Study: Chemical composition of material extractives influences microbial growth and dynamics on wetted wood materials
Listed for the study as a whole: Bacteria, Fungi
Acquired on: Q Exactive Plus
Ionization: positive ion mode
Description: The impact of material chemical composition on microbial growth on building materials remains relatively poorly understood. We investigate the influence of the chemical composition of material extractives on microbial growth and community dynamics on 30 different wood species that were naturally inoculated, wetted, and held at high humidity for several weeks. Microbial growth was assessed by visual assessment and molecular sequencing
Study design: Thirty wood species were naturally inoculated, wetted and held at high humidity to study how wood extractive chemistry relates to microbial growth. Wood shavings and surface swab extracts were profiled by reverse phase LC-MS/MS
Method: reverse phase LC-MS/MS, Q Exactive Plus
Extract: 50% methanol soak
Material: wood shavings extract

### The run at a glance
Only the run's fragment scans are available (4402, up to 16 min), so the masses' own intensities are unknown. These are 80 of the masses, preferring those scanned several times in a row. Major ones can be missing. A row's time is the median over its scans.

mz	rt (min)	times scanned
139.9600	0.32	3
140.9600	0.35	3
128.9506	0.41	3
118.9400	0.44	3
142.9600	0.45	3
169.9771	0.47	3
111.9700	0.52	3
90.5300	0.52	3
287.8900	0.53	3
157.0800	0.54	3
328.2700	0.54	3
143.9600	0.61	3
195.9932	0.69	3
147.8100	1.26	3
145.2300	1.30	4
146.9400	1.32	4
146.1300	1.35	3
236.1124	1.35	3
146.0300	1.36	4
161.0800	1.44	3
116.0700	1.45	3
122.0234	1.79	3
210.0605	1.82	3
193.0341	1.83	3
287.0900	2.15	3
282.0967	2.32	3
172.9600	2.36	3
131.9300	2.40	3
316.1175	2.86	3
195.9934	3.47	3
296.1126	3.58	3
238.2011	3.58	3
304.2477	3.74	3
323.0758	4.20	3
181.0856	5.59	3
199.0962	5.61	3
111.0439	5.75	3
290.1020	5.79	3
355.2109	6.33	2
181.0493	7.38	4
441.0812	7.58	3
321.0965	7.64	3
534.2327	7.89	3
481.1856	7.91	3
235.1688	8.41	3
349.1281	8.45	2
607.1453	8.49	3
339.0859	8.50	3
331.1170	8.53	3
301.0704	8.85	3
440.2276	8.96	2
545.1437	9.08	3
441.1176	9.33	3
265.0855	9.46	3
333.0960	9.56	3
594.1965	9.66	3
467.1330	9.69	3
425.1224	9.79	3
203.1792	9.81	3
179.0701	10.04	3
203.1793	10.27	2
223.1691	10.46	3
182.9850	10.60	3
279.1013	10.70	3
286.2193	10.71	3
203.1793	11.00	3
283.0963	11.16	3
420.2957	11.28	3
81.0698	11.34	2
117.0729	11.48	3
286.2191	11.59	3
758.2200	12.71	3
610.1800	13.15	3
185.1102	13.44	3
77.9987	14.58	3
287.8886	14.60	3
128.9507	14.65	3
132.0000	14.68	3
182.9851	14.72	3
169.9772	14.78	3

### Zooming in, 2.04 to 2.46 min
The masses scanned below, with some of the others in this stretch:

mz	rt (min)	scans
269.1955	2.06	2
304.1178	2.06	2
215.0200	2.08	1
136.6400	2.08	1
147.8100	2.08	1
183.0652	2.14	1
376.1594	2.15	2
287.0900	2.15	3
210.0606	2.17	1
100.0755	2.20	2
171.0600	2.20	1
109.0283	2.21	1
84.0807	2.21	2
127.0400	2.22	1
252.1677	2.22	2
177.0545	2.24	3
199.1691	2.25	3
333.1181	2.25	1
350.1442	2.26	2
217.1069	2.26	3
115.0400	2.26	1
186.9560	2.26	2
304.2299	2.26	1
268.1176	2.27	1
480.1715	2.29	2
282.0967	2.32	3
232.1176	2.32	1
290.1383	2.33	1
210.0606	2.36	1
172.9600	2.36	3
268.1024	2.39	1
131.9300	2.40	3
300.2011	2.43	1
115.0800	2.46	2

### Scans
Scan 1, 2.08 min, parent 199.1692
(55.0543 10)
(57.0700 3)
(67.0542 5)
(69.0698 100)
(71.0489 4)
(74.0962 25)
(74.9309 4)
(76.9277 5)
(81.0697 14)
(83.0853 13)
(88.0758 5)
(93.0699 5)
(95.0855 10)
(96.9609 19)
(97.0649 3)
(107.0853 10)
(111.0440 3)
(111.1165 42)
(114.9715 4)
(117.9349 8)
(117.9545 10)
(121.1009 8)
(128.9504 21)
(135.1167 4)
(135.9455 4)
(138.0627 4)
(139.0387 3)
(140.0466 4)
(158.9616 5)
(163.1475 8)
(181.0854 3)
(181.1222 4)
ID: Likely formula C12H22O2 ([M+H]+, ion C12H23O2+). Confidence 0.87.
Annotated peaks:
- 55.0543 C4H7+
- 67.0542 C5H7+
- 69.0698 C5H9+
- 81.0697 C6H9+
- 83.0853 C6H11+
- 93.0699 C7H9+
- 95.0855 C7H11+
- 107.0853 C8H11+
- 111.1165 C8H15+ loss of C4H8O2
- 121.1009 C9H13+
- 163.1475 C12H19+ loss of 2 H2O

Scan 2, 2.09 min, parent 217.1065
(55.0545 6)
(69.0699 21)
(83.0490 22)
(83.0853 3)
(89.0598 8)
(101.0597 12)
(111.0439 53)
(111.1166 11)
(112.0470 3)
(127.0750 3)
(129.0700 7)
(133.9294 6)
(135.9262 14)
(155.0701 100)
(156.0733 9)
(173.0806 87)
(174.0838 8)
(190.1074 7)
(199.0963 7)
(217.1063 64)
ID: [M+H]+ of C10H16O5; best candidate, uncertain: Lactone G (AA-DEG), O=C1CCCCC(=O)OCCOCCO1. Confidence 0.61.
Chance of each structure for C10H16O5 [M+H]+:
- Lactone G (AA-DEG), O=C1CCCCC(=O)OCCOCCO1 (61%)
- something else (39%)
Annotated peaks:
- 55.0545 C4H7+
- 69.0699 C5H9+
- 83.0490 C5H7O+
- 89.0598 C4H9O2+
- 101.0597 C5H9O2+
- 111.0439 C6H7O2+
- 111.1166 C8H15+
- 155.0701 C8H11O3+ loss of C2H6O2
- 173.0806 C8H13O4+ loss of C2H4O
- 199.0963 C10H15O4+ loss of H2O
- 217.1063 C10H17O5+ (precursor)

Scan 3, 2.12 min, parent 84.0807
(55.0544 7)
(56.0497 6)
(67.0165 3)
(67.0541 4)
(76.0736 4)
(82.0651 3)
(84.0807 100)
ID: The ion is C5H10N+. Confidence 1.00.
Annotated peaks:
- 55.0544 C4H7+ loss of CH3N
- 56.0497 C3H6N+ loss of C2H4
- 67.0541 C5H7+ loss of NH3
- 84.0807 C5H10N+ (precursor)

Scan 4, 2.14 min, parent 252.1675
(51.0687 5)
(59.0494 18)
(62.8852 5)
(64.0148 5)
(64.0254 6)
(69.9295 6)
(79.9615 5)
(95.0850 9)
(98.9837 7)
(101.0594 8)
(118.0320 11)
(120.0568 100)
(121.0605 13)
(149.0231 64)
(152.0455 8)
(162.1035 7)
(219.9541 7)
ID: By mass alone: 101.0594 C5H9O2+, 95.0850 C7H11+, 59.0494 C3H7O+. No formula scored well. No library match.

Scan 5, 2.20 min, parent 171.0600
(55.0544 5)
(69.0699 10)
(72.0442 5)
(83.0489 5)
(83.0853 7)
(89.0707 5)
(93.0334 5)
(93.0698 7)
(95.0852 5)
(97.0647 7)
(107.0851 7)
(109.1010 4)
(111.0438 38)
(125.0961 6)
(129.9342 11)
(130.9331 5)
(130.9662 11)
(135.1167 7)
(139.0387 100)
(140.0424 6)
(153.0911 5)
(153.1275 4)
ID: By mass alone: 97.0647 C6H9O+, 93.0698 C7H9+, 93.0334 C6H5O+, 83.0853 C6H11+, 83.0489 C5H7O+, 69.0699 C5H9+. No formula scored well. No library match.

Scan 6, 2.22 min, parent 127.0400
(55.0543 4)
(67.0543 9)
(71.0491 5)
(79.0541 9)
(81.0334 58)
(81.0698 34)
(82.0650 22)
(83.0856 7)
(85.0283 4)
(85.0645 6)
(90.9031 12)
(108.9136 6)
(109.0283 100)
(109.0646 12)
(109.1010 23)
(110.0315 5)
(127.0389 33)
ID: The ion is C6H7O3+. Confidence 0.92.
Annotated peaks:
- 55.0543 C4H7+ loss of C2O3
- 71.0491 C4H7O+ loss of C2O2
- 81.0334 C5H5O+ loss of CH2O2
- 109.0283 C6H5O2+ loss of H2O
- 127.0389 C6H7O3+ (precursor)

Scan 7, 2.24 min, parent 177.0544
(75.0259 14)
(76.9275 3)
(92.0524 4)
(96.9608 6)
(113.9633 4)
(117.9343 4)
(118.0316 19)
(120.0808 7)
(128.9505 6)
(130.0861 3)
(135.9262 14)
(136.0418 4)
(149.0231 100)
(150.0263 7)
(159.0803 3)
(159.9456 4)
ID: [M+H-H2O]+ of C10H10O4; probably Monoethyl phthalate, CCOC(=O)c1ccccc1C(=O)O or a near isomer. Confidence 0.72.
Chance of each structure for C10H10O4 [M+H-H2O]+:
- Monoethyl phthalate, CCOC(=O)c1ccccc1C(=O)O (48%)
- something else (52%)
Annotated peaks:
- 149.0231 C8H5O3+ loss of C2H4

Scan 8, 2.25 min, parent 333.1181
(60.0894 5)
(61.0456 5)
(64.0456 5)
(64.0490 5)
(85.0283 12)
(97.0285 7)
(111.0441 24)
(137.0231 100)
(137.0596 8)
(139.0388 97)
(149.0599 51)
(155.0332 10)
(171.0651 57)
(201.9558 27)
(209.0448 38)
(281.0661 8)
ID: Likely formula C14H20O9 ([M+H]+, ion C14H21O9+). Confidence 0.72.
Chance of each structure for C14H20O9 [M+H]+:
- Koaburaside, COc1cc(OC2OC(CO)C(O)C(O)C2O)cc(OC)c1O (5%)
- COC1=CC(=O)C=C(OC)C1OC1OC(CO)C(O)C(O)C1O (4%)
- COc1ccc(O)c(OC2OC(CO)C(O)C(O)C2O)c1OC (3%)
- something else (88%)
Annotated peaks:
- 85.0283 C4H5O2+
- 97.0285 C5H5O2+
- 111.0441 C6H7O2+
- 137.0231 C7H5O3+
- 137.0596 C8H9O2+
- 139.0388 C7H7O3+
- 149.0599 C9H9O2+
- 155.0332 C7H7O4+
- 171.0651 C8H11O4+
- 281.0661 C13H13O7+

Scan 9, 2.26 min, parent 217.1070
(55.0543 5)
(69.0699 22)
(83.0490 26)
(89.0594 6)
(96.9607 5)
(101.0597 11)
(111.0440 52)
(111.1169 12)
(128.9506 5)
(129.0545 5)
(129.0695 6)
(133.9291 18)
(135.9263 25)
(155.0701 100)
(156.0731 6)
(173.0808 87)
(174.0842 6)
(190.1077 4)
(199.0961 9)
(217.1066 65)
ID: The ion is C10H17O5+. Confidence 0.99.
Annotated peaks:
- 55.0543 C4H7+
- 69.0699 C5H9+
- 83.0490 C5H7O+
- 89.0594 C4H9O2+
- 101.0597 C5H9O2+
- 111.0440 C6H7O2+
- 111.1169 C8H15+
- 129.0545 C6H9O3+ loss of C4H8O2
- 155.0701 C8H11O3+ loss of C2H6O2
- 173.0808 C8H13O4+ loss of C2H4O
- 199.0961 C10H15O4+ loss of H2O
- 217.1066 C10H17O5+ (precursor)

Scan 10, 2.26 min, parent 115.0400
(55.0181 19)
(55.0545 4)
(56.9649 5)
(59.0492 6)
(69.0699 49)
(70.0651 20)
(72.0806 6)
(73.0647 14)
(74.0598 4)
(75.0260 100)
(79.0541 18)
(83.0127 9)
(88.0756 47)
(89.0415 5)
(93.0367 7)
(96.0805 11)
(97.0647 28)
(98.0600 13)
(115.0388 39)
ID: Neutral losses: C2H4O2 to 55.0181. By mass alone: 83.0127 C4H3O2+, 59.0492 C3H7O+, 55.0181 C3H3O+. No formula scored well. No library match.

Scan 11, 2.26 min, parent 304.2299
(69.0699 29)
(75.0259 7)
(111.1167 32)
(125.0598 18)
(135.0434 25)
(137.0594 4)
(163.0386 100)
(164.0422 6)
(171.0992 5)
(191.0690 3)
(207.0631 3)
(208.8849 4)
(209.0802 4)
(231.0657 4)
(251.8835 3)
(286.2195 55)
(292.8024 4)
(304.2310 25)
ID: Neutral losses: H2O to 286.2195. By mass alone: 111.1167 C8H15+, 69.0699 C5H9+. No formula scored well. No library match.

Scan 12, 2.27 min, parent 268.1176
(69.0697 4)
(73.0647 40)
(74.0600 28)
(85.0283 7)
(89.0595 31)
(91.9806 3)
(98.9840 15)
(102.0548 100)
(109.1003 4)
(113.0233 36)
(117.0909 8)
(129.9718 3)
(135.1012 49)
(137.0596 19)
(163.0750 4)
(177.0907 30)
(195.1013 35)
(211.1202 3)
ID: The ion is C13H18NO5+. Confidence 0.95.
Chance of each structure for C13H17NO5 [M+H]+:
- CC(O)C(NC(=O)CCc1ccc(O)cc1)C(=O)O (in silico) (7%)
- 3-hydroxy-2-[[2-(4-methoxyphenyl)acetyl]amino]butanoic acid, COc1ccc(CC(=O)NC(C(=O)O)C(C)O)cc1 (5%)
- something else (88%)
Annotated peaks:
- 73.0647 C4H9O+
- 74.0600 C3H8NO+
- 85.0283 C4H5O2+
- 89.0595 C4H9O2+
- 102.0548 C4H8NO2+
- 113.0233 C5H5O3+
- 117.0909 C6H13O2+
- 137.0596 C8H9O2+
- 177.0907 C11H13O2+ loss of C2H5NO3
- 195.1013 C11H15O3+ loss of C2H3NO2

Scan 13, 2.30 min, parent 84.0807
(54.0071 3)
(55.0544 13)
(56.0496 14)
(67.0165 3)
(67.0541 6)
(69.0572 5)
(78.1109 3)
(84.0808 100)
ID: The ion is C5H10N+. Confidence 1.00.
Annotated peaks:
- 55.0544 C4H7+ loss of CH3N
- 56.0496 C3H6N+ loss of C2H4
- 67.0541 C5H7+ loss of NH3
- 84.0808 C5H10N+ (precursor)

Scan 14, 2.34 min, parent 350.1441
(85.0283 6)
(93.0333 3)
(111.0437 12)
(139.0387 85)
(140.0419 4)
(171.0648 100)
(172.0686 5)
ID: Likely formula C14H20O9 ([M+NH4]+, ion C14H24NO9+). Confidence 0.99.
Chance of each structure for C14H20O9 [M+NH4]+:
- Koaburaside, COc1cc(OC2OC(CO)C(O)C(O)C2O)cc(OC)c1O (23%)
- Leonuriside A, COc1cc(O)cc(OC)c1OC1OC(CO)C(O)C(O)C1O (10%)
- COc1ccc(O)c(OC2OC(CO)C(O)C(O)C2O)c1OC (5%)
- something else (62%)
Annotated peaks:
- 85.0283 C4H5O2+
- 111.0437 C6H7O2+
- 139.0387 C7H7O3+
- 171.0648 C8H11O4+

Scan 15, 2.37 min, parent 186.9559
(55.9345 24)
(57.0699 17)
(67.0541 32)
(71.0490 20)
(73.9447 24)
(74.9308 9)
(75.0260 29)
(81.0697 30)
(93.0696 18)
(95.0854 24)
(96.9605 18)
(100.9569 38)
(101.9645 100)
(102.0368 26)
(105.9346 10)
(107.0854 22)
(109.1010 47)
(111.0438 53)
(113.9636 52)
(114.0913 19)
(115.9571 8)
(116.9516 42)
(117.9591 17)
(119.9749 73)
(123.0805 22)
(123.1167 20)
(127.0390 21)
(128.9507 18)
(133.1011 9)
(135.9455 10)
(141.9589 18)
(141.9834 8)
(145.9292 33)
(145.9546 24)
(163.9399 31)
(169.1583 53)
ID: Reads as inorganic or metal-containing ion. Confidence 0.80.

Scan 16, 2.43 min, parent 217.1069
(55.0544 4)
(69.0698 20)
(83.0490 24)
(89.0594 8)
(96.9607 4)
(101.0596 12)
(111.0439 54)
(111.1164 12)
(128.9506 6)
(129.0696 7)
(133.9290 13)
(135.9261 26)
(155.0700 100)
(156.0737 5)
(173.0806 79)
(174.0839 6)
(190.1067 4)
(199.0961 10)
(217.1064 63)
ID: The ion is C10H17O5+. Confidence 0.99.
Annotated peaks:
- 55.0544 C4H7+
- 69.0698 C5H9+
- 83.0490 C5H7O+
- 89.0594 C4H9O2+
- 101.0596 C5H9O2+
- 111.0439 C6H7O2+
- 111.1164 C8H15+
- 155.0700 C8H11O3+ loss of C2H6O2
- 173.0806 C8H13O4+ loss of C2H4O
- 199.0961 C10H15O4+ loss of H2O
- 217.1064 C10H17O5+ (precursor)

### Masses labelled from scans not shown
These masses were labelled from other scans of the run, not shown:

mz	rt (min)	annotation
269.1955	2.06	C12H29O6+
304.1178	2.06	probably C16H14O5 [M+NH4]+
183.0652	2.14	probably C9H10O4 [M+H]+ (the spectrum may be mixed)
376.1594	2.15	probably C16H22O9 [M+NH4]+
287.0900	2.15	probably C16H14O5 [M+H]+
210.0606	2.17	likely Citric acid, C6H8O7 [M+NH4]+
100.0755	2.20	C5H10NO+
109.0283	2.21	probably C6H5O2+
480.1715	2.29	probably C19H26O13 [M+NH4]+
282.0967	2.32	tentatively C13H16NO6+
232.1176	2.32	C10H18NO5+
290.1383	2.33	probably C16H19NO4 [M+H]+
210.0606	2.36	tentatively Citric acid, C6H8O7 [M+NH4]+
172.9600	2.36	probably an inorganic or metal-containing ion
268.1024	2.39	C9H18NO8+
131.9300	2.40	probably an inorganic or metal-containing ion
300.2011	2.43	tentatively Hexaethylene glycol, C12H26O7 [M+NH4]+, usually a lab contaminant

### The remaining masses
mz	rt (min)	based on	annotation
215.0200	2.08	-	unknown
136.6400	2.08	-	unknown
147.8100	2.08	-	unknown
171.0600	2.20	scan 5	unknown
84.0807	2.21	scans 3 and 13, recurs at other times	C5H10N+ (perhaps background, or a peak's tail)
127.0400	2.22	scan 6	C6H7O3+
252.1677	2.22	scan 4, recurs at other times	unknown (perhaps background, or a peak's tail)
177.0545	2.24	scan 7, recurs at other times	likely Monoethyl phthalate or an isomer, C10H10O4 [M+H-H2O]+, usually a lab contaminant (perhaps background, or a peak's tail)
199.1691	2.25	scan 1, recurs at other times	probably C12H22O2 [M+H]+ (perhaps background, or a peak's tail)
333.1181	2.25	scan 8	probably C14H20O9 [M+H]+
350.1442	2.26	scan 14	probably C14H20O9 [M+NH4]+
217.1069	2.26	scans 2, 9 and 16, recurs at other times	tentatively Lactone G (AA-DEG), C10H16O5 [M+H]+, usually a lab contaminant (perhaps background, or a peak's tail)
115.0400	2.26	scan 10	unknown
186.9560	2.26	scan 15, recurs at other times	probably an inorganic or metal-containing ion (perhaps background, or a peak's tail)
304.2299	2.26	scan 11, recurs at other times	unknown (perhaps background, or a peak's tail)
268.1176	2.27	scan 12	C13H18NO5+
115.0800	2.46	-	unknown